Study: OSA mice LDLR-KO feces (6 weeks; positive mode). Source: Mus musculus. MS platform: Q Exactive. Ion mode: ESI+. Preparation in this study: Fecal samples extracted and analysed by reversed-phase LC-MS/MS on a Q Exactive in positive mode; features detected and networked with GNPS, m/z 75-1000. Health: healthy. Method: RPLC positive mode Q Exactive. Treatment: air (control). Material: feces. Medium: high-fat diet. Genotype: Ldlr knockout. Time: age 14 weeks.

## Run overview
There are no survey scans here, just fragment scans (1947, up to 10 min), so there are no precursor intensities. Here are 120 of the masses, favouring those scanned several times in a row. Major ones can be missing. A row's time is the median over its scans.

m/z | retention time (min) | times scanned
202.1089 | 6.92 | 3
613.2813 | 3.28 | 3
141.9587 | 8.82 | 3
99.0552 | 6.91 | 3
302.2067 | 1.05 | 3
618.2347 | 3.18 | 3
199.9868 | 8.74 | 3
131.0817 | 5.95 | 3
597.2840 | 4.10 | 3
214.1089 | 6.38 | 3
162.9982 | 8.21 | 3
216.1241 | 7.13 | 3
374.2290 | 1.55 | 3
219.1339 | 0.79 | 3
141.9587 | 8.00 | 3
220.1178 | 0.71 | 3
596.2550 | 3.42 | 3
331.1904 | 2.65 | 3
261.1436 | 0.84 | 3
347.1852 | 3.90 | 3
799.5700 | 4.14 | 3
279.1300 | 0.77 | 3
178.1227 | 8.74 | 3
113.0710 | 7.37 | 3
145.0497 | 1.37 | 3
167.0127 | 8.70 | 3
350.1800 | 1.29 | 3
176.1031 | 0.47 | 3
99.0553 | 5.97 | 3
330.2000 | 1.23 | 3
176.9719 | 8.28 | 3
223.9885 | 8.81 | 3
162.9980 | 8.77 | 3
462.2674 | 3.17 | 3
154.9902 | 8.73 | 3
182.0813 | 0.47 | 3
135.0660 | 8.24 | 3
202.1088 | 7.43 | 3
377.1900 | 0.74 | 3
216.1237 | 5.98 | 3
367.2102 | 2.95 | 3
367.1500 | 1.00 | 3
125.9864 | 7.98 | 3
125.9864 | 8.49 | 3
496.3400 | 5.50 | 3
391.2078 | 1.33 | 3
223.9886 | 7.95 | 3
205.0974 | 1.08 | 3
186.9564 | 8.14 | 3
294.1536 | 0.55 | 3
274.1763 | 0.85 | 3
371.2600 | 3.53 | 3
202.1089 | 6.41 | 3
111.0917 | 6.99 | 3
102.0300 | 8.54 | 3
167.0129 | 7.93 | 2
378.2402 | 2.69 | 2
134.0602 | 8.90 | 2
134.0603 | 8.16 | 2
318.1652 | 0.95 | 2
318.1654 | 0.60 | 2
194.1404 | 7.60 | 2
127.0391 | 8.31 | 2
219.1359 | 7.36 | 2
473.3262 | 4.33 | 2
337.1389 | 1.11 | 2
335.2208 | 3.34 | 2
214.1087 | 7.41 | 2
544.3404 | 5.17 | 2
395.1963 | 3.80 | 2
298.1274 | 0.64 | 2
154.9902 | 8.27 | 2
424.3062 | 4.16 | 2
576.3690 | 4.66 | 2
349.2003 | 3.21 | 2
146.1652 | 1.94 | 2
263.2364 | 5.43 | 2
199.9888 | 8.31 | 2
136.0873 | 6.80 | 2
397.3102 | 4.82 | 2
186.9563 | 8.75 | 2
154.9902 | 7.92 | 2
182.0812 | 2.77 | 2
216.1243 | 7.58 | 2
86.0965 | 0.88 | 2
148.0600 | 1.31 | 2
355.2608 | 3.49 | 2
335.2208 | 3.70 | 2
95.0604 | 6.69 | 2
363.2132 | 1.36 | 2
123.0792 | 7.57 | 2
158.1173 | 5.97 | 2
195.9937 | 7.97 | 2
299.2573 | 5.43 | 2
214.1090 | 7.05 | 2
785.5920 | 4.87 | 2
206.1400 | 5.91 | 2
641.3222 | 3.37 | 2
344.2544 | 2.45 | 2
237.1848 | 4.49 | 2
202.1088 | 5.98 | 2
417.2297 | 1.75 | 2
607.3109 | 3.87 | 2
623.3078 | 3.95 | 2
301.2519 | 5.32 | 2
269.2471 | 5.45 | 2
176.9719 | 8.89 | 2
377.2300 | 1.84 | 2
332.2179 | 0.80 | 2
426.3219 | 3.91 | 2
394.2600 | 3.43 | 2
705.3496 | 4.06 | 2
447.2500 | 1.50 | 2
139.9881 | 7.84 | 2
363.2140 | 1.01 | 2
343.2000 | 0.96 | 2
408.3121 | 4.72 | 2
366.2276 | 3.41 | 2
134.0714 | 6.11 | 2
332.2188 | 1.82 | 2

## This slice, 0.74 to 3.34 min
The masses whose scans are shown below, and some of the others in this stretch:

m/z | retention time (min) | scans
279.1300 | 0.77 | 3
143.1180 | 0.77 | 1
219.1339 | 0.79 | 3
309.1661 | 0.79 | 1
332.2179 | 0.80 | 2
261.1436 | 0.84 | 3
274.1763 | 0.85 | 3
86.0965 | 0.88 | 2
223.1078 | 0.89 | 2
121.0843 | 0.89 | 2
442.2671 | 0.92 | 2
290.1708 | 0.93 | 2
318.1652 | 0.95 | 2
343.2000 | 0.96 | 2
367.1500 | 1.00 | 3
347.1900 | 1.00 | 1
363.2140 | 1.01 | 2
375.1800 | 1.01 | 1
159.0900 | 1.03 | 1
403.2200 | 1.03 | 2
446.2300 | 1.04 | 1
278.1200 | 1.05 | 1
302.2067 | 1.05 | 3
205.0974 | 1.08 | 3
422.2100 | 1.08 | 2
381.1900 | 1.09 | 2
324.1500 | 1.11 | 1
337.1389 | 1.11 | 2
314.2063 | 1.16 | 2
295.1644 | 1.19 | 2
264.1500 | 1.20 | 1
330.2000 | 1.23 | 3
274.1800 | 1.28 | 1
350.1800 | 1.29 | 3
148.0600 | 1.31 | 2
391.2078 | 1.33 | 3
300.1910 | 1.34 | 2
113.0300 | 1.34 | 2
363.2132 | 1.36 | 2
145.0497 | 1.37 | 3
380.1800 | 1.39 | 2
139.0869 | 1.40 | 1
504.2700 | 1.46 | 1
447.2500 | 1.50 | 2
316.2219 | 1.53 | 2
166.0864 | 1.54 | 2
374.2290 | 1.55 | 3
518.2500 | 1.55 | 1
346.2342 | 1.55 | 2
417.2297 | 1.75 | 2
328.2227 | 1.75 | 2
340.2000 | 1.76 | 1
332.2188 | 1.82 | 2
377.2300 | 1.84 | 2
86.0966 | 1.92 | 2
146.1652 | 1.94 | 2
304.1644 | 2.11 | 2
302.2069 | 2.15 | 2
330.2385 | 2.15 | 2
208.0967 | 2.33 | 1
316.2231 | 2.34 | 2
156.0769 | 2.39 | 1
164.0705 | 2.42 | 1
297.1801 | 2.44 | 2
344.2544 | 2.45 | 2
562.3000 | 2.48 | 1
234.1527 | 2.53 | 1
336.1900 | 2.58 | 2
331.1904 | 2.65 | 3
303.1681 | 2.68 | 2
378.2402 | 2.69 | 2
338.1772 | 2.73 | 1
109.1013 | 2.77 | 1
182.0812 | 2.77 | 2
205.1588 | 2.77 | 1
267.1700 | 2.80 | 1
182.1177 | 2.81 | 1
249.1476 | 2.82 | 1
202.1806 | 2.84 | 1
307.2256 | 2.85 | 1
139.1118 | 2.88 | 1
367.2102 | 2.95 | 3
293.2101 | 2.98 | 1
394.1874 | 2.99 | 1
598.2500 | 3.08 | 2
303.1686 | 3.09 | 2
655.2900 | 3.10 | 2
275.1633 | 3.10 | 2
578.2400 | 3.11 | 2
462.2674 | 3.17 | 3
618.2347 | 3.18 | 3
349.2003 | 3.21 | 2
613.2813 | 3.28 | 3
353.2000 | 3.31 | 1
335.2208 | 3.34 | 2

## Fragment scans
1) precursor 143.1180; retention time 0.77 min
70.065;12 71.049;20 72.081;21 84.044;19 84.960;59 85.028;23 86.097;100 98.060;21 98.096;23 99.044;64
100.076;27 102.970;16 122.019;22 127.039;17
Tentative composition C7H15N2O+. (p = 0.81).
Peak formulas, by exact mass:
  m/z 70.065 C4H8N+ (C3H7NO lost)
  m/z 71.049 C4H7O+ (C3H8N2 lost)
  m/z 72.081 C4H10N+ (C3H5NO lost)
  m/z 84.044 C4H6NO+ (C3H9N lost)
  m/z 86.097 C5H12N+ (C2H3NO lost)
  m/z 98.060 C5H8NO+ (C2H7N lost)
  m/z 98.096 C6H12N+ (CH3NO lost)
  m/z 100.076 C5H10NO+ (C2H5N lost)

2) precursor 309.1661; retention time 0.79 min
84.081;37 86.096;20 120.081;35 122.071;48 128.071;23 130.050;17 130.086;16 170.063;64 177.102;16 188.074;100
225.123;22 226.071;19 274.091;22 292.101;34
Tentative composition C12H25N2O7+. This scan alone may not settle the call.

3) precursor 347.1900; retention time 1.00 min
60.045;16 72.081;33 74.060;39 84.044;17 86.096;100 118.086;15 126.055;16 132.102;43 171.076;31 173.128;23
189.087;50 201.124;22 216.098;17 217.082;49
Ion C14H27N4O6+, likely [M+H]+ of C14H26N4O6; structure open. (p = 0.85).
Peak formulas, by exact mass:
  m/z 60.045 C2H6NO+
  m/z 72.081 C4H10N+
  m/z 74.060 C3H8NO+
  m/z 84.044 C4H6NO+
  m/z 86.096 C5H12N+
  m/z 118.086 C5H12NO2+
  m/z 126.055 C6H8NO2+
  m/z 132.102 C6H14NO2+
  m/z 171.076 C7H11N2O3+
  m/z 173.128 C8H17N2O2+
  m/z 189.087 C7H13N2O4+
  m/z 201.124 C9H17N2O3+
  m/z 216.098 C8H14N3O4+
  m/z 217.082 C8H13N2O5+

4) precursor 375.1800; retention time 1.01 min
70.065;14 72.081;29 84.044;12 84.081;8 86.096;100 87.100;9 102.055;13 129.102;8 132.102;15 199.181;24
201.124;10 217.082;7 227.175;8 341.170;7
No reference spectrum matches. Formula: undetermined. Fragments with one fitting formula: 102.055 C4H8NO2+, 86.096 C5H12N+, 84.081 C5H10N+, 84.044 C4H6NO+, 72.081 C4H10N+, 70.065 C4H8N+.

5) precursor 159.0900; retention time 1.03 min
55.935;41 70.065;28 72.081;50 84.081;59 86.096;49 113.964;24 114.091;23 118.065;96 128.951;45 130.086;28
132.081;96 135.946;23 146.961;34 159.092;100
The ion is C10H11N2+.

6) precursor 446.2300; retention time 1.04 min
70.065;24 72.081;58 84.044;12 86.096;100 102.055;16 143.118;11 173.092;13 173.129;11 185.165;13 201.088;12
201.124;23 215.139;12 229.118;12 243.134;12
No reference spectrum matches. Formula: undetermined. Fragments with one fitting formula: 102.055 C4H8NO2+, 86.096 C5H12N+, 84.044 C4H6NO+, 72.081 C4H10N+, 70.065 C4H8N+.

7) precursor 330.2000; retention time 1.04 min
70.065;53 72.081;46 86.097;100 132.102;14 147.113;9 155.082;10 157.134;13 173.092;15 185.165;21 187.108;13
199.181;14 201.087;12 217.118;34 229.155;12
Ion C15H28N3O5+, likely [M+H]+ of C15H27N3O5; structure open. (p = 0.84).
Peak formulas, by exact mass:
  m/z 70.065 C4H8N+
  m/z 72.081 C4H10N+
  m/z 86.097 C5H12N+
  m/z 132.102 C6H14NO2+
  m/z 147.113 C6H15N2O2+
  m/z 155.082 C7H11N2O2+
  m/z 157.134 C8H17N2O+
  m/z 173.092 C7H13N2O3+
  m/z 185.165 C10H21N2O+
  m/z 187.108 C8H15N2O3+
  m/z 199.181 C11H23N2O+
  m/z 201.087 C8H13N2O4+
  m/z 217.118 C9H17N2O4+
  m/z 229.155 C11H21N2O3+

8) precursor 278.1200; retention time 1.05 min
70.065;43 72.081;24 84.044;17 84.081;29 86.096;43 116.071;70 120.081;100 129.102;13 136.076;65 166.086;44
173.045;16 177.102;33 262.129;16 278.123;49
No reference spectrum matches. Tentative formulas, best first: C15H20NO2S+ 0.17. Fragments with one fitting formula: 120.081 C8H10N+, 116.071 C5H10NO2+, 86.096 C5H12N+, 84.081 C5H10N+, 84.044 C4H6NO+, 72.081 C4H10N+, 70.065 C4H8N+.

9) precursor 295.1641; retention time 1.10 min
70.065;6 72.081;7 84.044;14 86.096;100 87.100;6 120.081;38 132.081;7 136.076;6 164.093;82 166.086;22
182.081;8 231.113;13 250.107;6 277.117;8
Ion C15H23N2O4+, likely [M+H]+ of C15H22N2O4; structure open. (p = 0.98).
Chance of each structure for C15H22N2O4 [M+H]+:
  Ile-Tyr, CCC(C)C(N)C(=O)NC(Cc1ccc(O)cc1)C(=O)O: 0.27
  H-Leu-Tyr-OH, CC(C)CC(N)C(=O)NC(Cc1ccc(O)cc1)C(=O)O: 0.11
  other: 0.62
Peak formulas, by exact mass:
  m/z 70.065 C4H8N+
  m/z 72.081 C4H10N+
  m/z 84.044 C4H6NO+
  m/z 86.096 C5H12N+
  m/z 120.081 C8H10N+
  m/z 132.081 C9H10N+
  m/z 136.076 C8H10NO+
  m/z 166.086 C9H12NO2+
  m/z 182.081 C9H12NO3+
  m/z 231.113 C13H15N2O2+
  m/z 250.107 C13H16NO4+ (C2H7N lost)

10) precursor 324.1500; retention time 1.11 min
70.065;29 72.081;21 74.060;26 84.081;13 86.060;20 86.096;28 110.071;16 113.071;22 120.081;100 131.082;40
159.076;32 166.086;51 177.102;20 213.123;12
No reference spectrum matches. Formula: undetermined. Fragments with one fitting formula: 159.076 C6H11N2O3+, 120.081 C8H10N+, 113.071 C5H9N2O+, 86.096 C5H12N+, 86.060 C4H8NO+, 84.081 C5H10N+, 74.060 C3H8NO+, 72.081 C4H10N+, 70.065 C4H8N+.

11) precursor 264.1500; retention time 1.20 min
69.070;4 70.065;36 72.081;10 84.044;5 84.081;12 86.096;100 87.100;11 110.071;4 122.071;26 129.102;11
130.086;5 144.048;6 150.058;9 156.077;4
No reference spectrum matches. Tentative formulas, best first: C17H18N3+ 0.14. Fragments with one fitting formula: 86.096 C5H12N+, 84.081 C5H10N+, 72.081 C4H10N+, 70.065 C4H8N+.

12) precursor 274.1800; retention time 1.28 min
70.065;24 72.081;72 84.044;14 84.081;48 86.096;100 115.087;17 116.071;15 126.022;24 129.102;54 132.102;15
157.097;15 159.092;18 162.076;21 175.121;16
Tentative composition C17H24NO2+. The call may need more than this one scan. (p = 0.61).
Peak formulas, by exact mass:
  m/z 70.065 C4H8N+
  m/z 72.081 C4H10N+
  m/z 84.044 C4H6NO+
  m/z 84.081 C5H10N+
  m/z 86.096 C5H12N+
  m/z 116.071 C5H10NO2+
  m/z 132.102 C6H14NO2+

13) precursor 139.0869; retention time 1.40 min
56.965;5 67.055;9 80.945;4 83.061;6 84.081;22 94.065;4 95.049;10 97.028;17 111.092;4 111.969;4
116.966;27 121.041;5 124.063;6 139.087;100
Ion C7H11N2O+, likely [M+H]+ of C7H10N2O; structure open.

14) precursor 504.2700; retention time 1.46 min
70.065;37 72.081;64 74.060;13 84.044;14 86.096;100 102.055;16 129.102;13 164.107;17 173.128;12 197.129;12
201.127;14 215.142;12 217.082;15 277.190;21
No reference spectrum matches. Formula: undetermined. Fragments with one fitting formula: 102.055 C4H8NO2+, 86.096 C5H12N+, 84.044 C4H6NO+, 74.060 C3H8NO+, 72.081 C4H10N+, 70.065 C4H8N+.

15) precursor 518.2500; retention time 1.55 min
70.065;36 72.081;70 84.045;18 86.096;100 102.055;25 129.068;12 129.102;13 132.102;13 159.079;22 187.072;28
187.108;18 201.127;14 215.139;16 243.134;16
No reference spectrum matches. Formula: undetermined. Fragments with one fitting formula: 102.055 C4H8NO2+, 86.096 C5H12N+, 84.045 C4H6NO+, 72.081 C4H10N+, 70.065 C4H8N+.

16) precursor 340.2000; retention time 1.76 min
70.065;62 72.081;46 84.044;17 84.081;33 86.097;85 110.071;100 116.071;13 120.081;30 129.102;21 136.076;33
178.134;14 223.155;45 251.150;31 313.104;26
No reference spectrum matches. Formula: undetermined. Fragments with one fitting formula: 120.081 C8H10N+, 116.071 C5H10NO2+, 86.097 C5H12N+, 84.081 C5H10N+, 84.044 C4H6NO+, 72.081 C4H10N+, 70.065 C4H8N+.

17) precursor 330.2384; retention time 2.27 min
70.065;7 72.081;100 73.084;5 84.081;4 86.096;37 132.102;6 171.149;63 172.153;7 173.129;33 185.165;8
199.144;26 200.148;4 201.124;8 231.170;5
Ion C16H32N3O4+, likely [M+H]+ of C16H31N3O4; structure open. (p = 0.96).
Chance of each structure for C16H31N3O4 [M+H]+:
  Val-Val-Leu, CC(C)CC(NC(=O)C(NC(=O)C(N)C(C)C)C(C)C)C(=O)O: 0.29
  Val-Val-Ile, CCC(C)C(NC(=O)C(NC(=O)C(N)C(C)C)C(C)C)C(=O)O: 0.18
  other: 0.53
Peak formulas, by exact mass:
  m/z 70.065 C4H8N+
  m/z 72.081 C4H10N+
  m/z 86.096 C5H12N+
  m/z 132.102 C6H14NO2+
  m/z 171.149 C9H19N2O+
  m/z 173.129 C8H17N2O2+
  m/z 185.165 C10H21N2O+
  m/z 199.144 C10H19N2O2+
  m/z 201.124 C9H17N2O3+
  m/z 231.170 C11H23N2O3+ (C5H9NO lost)

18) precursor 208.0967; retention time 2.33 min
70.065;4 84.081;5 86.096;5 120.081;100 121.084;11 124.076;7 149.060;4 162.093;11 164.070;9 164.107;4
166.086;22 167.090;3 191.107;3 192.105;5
Formula C11H13NO3, ion [M+H]+. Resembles N-acetylphenylalanine (CC(=O)NC(Cc1ccccc1)C(=O)O) but not peak for peak; possibly an isomer.
Peak formulas, by exact mass:
  m/z 120.081 C8H10N+ (C3H4O3 lost)
  m/z 149.060 C9H9O2+ (C2H5NO lost)
  m/z 166.086 C9H12NO2+ (C2H2O lost)

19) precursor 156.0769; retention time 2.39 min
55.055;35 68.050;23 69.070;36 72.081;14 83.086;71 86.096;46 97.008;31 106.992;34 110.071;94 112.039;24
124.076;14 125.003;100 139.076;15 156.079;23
The ion is C6H10N3O2+. Much of the strong signal is not assigned to this ion.

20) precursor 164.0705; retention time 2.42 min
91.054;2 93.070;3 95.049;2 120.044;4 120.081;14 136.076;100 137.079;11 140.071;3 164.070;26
The ion is C9H10NO2+. (p = 1.00).
Peak formulas, by exact mass:
  m/z 120.081 C8H10N+ (CO2 lost)
  m/z 136.076 C8H10NO+ (CO lost)
  m/z 164.070 C9H10NO2+ (precursor)

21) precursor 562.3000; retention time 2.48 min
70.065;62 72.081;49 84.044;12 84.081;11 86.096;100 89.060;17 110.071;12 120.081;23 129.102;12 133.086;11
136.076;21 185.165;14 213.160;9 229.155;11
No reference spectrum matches. Formula: undetermined. Fragments with one fitting formula: 120.081 C8H10N+, 89.060 C4H9O2+, 86.096 C5H12N+, 84.081 C5H10N+, 84.044 C4H6NO+, 72.081 C4H10N+, 70.065 C4H8N+.

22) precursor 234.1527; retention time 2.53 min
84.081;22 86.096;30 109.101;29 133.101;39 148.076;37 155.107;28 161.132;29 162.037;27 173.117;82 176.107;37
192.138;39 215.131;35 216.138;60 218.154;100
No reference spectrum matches. Formula: undetermined. Fragments with one fitting formula: 86.096 C5H12N+, 84.081 C5H10N+.

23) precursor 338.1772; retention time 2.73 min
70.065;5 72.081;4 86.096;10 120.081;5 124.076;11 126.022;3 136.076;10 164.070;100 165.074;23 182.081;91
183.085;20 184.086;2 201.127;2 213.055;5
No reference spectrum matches. Tentative formulas, best first: C18H28NO3S+ 0.37. Fragments with one fitting formula: 86.096 C5H12N+, 70.065 C4H8N+.

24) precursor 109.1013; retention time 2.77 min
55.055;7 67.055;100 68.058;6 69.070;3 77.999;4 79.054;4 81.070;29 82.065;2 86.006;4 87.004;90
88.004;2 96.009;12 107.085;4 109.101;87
The ion is C8H13+. (p = 1.00).
Peak formulas, by exact mass:
  m/z 55.055 C4H7+ (C4H6 lost)
  m/z 67.055 C5H7+ (C3H6 lost)
  m/z 81.070 C6H9+ (C2H4 lost)
  m/z 109.101 C8H13+ (precursor)

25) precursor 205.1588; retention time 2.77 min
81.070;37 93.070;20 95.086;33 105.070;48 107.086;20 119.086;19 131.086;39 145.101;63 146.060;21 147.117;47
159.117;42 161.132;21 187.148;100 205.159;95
The ion is C14H21O+. (p = 1.00).
Peak formulas, by exact mass:
  m/z 81.070 C6H9+
  m/z 93.070 C7H9+
  m/z 95.086 C7H11+
  m/z 105.070 C8H9+
  m/z 107.086 C8H11+ (C6H10O lost)
  m/z 119.086 C9H11+ (C5H10O lost)
  m/z 131.086 C10H11+ (C4H10O lost)
  m/z 145.101 C11H13+ (C3H8O lost)
  m/z 147.117 C11H15+ (C3H6O lost)
  m/z 159.117 C12H15+ (C2H6O lost)
  m/z 161.132 C12H17+ (C2H4O lost)
  m/z 187.148 C14H19+ (H2O lost)
  m/z 205.159 C14H21O+ (precursor)

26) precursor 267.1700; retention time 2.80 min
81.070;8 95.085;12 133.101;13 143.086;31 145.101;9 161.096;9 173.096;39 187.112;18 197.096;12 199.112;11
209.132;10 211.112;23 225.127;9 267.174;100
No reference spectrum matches. Formula: undetermined. Fragments with one fitting formula: 145.101 C11H13+, 133.101 C10H13+, 95.085 C7H11+, 81.070 C6H9+.

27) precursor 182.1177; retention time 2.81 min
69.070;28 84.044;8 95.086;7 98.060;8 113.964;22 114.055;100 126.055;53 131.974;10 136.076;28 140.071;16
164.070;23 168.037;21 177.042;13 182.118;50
Ion C10H16NO2+, likely [M+H]+ of C10H15NO2; structure open. (p = 0.90).
Peak formulas, by exact mass:
  m/z 69.070 C5H9+
  m/z 84.044 C4H6NO+ (C6H10O lost)
  m/z 95.086 C7H11+ (C3H5NO2 lost)
  m/z 98.060 C5H8NO+ (C5H8O lost)
  m/z 114.055 C5H8NO2+ (C5H8 lost)
  m/z 126.055 C6H8NO2+ (C4H8 lost)
  m/z 136.076 C8H10NO+ (C2H6O lost)
  m/z 140.071 C7H10NO2+ (C3H6 lost)
  m/z 182.118 C10H16NO2+ (precursor)

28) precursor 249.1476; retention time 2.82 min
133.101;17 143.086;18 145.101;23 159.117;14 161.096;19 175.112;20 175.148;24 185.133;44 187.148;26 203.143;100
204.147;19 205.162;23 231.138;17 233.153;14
Ion C15H21O3+, likely [M+H]+ of C15H20O3; structure open. (p = 0.77).
Peak formulas, by exact mass:
  m/z 133.101 C10H13+
  m/z 143.086 C11H11+
  m/z 145.101 C11H13+
  m/z 159.117 C12H15+ (C3H6O3 lost)
  m/z 161.096 C11H13O+ (C4H8O2 lost)
  m/z 175.112 C12H15O+ (C3H6O2 lost)
  m/z 175.148 C13H19+ (C2H2O3 lost)
  m/z 185.133 C14H17+ (CH2O2 + H2O lost)
  m/z 187.148 C14H19+ (CH2O3 lost)
  m/z 203.143 C14H19O+ (CH2O2 lost)
  m/z 231.138 C15H19O2+ (H2O lost)

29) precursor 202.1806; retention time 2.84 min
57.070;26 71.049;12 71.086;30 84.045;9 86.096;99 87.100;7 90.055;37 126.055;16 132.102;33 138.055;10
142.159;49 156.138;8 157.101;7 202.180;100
Ion C11H24NO2+, likely [M+H]+ of C11H23NO2; structure open. (p = 0.92).
Peak formulas, by exact mass:
  m/z 57.070 C4H9+
  m/z 71.049 C4H7O+
  m/z 71.086 C5H11+
  m/z 84.045 C4H6NO+
  m/z 86.096 C5H12N+
  m/z 90.055 C3H8NO2+
  m/z 132.102 C6H14NO2+ (C5H10 lost)
  m/z 142.159 C9H20N+ (C2H4O2 lost)
  m/z 156.138 C9H18NO+ (C2H6O lost)
  m/z 202.180 C11H24NO2+ (precursor)

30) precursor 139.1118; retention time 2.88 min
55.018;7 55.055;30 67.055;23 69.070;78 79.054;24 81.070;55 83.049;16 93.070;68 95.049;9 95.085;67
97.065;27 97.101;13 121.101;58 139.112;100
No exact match. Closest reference: 6-[(2Z)-pent-2-en-1-yl]oxan-2-one, CCC=CCC1CCCC(=O)O1 ([M+H-H2O]+ 151.1117), shifted by -12.0000 (-C). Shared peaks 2, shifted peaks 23. Ion formula C9H15O+. The link is tentative.
Peak formulas, by exact mass:
  m/z 55.018 C3H3O+ (C6H12 lost)
  m/z 55.055 C4H7+ (C5H8O lost)
  m/z 67.055 C5H7+ (C4H8O lost)
  m/z 69.070 C5H9+ (C4H6O lost)
  m/z 79.054 C6H7+ (C3H8O lost)
  m/z 81.070 C6H9+ (C3H6O lost)
  m/z 83.049 C5H7O+ (C4H8 lost)
  m/z 93.070 C7H9+ (C2H6O lost)
  m/z 95.049 C6H7O+ (C3H8 lost)
  m/z 95.085 C7H11+ (C2H4O lost)
  m/z 97.065 C6H9O+ (C3H6 lost)
  m/z 97.101 C7H13+ (C2H2O lost)
  m/z 121.101 C9H13+ (H2O lost)
  m/z 139.112 C9H15O+ (precursor)

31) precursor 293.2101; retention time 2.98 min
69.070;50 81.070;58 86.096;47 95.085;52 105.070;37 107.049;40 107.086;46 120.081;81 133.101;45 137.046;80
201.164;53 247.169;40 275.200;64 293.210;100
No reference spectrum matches. Formula: undetermined. Precursor loses H2O to 275.200, C2H6O to 247.169. Fragments with one fitting formula: 133.101 C10H13+, 107.086 C8H11+, 105.070 C8H9+, 95.085 C7H11+, 86.096 C5H12N+, 81.070 C6H9+, 69.070 C5H9+.

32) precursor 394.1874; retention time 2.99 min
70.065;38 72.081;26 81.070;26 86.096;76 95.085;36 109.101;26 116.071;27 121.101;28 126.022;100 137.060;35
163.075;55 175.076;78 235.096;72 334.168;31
Tentative composition C20H28NO7+. This scan alone may not settle the call. (p = 0.86).
Peak formulas, by exact mass:
  m/z 81.070 C6H9+
  m/z 95.085 C7H11+
  m/z 109.101 C8H13+
  m/z 121.101 C9H13+
  m/z 137.060 C8H9O2+
  m/z 163.075 C10H11O2+
  m/z 175.076 C11H11O2+
  m/z 235.096 C13H15O4+

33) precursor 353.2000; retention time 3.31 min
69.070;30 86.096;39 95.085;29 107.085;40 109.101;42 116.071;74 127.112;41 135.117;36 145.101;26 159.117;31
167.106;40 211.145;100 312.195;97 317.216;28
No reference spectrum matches. Formula: undetermined. Fragments with one fitting formula: 159.117 C12H15+, 145.101 C11H13+, 135.117 C10H15+, 116.071 C5H10NO2+, 109.101 C8H13+, 107.085 C8H11+, 95.085 C7H11+, 86.096 C5H12N+, 69.070 C5H9+.

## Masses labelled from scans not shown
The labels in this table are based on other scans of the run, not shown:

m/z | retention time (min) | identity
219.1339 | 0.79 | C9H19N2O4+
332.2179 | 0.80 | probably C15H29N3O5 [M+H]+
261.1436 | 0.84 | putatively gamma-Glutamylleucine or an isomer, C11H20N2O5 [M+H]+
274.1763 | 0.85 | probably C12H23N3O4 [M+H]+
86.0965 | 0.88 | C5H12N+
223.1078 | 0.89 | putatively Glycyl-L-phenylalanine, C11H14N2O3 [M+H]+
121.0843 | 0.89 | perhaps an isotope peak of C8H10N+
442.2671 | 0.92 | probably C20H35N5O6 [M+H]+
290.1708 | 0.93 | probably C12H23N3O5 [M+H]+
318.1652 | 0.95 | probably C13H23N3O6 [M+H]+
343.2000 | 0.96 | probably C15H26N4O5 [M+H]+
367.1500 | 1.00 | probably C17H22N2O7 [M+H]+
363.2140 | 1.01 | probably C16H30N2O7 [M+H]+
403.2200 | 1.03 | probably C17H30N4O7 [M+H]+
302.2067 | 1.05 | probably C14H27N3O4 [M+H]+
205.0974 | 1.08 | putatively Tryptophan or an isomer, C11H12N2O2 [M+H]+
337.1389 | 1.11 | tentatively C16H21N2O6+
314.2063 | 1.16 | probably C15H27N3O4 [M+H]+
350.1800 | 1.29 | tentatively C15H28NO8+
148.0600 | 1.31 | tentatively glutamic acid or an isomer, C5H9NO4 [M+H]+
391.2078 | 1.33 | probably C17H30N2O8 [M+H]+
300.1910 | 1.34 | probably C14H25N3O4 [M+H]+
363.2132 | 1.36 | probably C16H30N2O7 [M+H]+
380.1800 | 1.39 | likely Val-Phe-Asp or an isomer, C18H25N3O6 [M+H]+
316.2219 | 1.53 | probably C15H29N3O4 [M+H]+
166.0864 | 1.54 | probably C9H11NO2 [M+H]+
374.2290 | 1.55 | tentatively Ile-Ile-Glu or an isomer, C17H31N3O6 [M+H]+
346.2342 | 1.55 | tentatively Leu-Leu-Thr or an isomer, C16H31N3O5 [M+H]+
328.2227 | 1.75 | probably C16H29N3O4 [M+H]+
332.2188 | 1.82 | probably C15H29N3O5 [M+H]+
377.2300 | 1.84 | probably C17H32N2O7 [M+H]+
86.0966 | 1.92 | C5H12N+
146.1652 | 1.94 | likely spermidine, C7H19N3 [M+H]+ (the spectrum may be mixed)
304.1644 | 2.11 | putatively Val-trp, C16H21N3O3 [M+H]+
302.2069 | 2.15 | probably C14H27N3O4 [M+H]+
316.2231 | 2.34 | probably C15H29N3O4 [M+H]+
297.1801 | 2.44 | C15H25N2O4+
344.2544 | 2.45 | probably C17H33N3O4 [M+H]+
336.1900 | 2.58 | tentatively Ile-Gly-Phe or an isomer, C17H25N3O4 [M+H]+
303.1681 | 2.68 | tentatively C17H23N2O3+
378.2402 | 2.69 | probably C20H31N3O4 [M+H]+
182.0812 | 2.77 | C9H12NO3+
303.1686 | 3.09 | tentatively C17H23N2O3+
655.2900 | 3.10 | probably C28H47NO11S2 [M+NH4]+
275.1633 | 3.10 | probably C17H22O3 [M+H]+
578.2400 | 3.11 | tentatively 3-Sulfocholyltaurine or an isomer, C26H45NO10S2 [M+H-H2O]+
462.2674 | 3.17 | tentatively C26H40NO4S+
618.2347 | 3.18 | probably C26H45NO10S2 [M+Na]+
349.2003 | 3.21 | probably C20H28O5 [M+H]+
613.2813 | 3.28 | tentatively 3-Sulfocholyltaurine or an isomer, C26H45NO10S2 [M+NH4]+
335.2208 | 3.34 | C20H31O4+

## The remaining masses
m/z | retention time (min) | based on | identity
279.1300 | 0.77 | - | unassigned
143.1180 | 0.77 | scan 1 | tentatively C7H15N2O+
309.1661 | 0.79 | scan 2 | tentatively C12H25N2O7+
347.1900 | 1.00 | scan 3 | probably C14H26N4O6 [M+H]+
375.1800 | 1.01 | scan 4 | unassigned
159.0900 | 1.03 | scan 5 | probably C10H11N2+
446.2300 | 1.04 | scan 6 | unassigned
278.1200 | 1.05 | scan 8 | unassigned
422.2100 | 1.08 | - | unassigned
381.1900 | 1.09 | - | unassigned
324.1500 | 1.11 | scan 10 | unassigned
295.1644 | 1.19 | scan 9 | probably C15H22N2O4 [M+H]+
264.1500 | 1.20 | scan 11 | unassigned
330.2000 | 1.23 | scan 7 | probably C15H27N3O5 [M+H]+
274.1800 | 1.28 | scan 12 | tentatively C17H24NO2+
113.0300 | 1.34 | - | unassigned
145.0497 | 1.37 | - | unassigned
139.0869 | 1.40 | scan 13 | probably C7H10N2O [M+H]+
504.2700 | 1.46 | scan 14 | unassigned
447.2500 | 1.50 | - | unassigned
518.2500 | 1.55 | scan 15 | unassigned
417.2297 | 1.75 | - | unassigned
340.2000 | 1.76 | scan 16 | unassigned
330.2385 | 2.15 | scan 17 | probably C16H31N3O4 [M+H]+
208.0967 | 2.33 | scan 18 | tentatively N-acetylphenylalanine or an isomer, C11H13NO3 [M+H]+
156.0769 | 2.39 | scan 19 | probably C6H10N3O2+ (the spectrum may be mixed)
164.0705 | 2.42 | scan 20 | C9H10NO2+
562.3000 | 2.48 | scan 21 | unassigned
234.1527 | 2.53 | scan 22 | unassigned
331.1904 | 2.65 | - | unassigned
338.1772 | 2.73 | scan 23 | unassigned
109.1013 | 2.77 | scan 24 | C8H13+
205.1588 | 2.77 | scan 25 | C14H21O+
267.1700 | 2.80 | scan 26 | unassigned
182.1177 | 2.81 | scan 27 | probably C10H15NO2 [M+H]+
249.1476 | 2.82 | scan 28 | probably C15H20O3 [M+H]+
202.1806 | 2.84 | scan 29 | probably C11H23NO2 [M+H]+
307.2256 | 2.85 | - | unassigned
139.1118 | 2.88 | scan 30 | C9H15O+
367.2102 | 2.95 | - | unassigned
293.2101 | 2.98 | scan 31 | unassigned
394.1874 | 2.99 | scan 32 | tentatively C20H28NO7+
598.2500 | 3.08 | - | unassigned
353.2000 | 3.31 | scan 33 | unassigned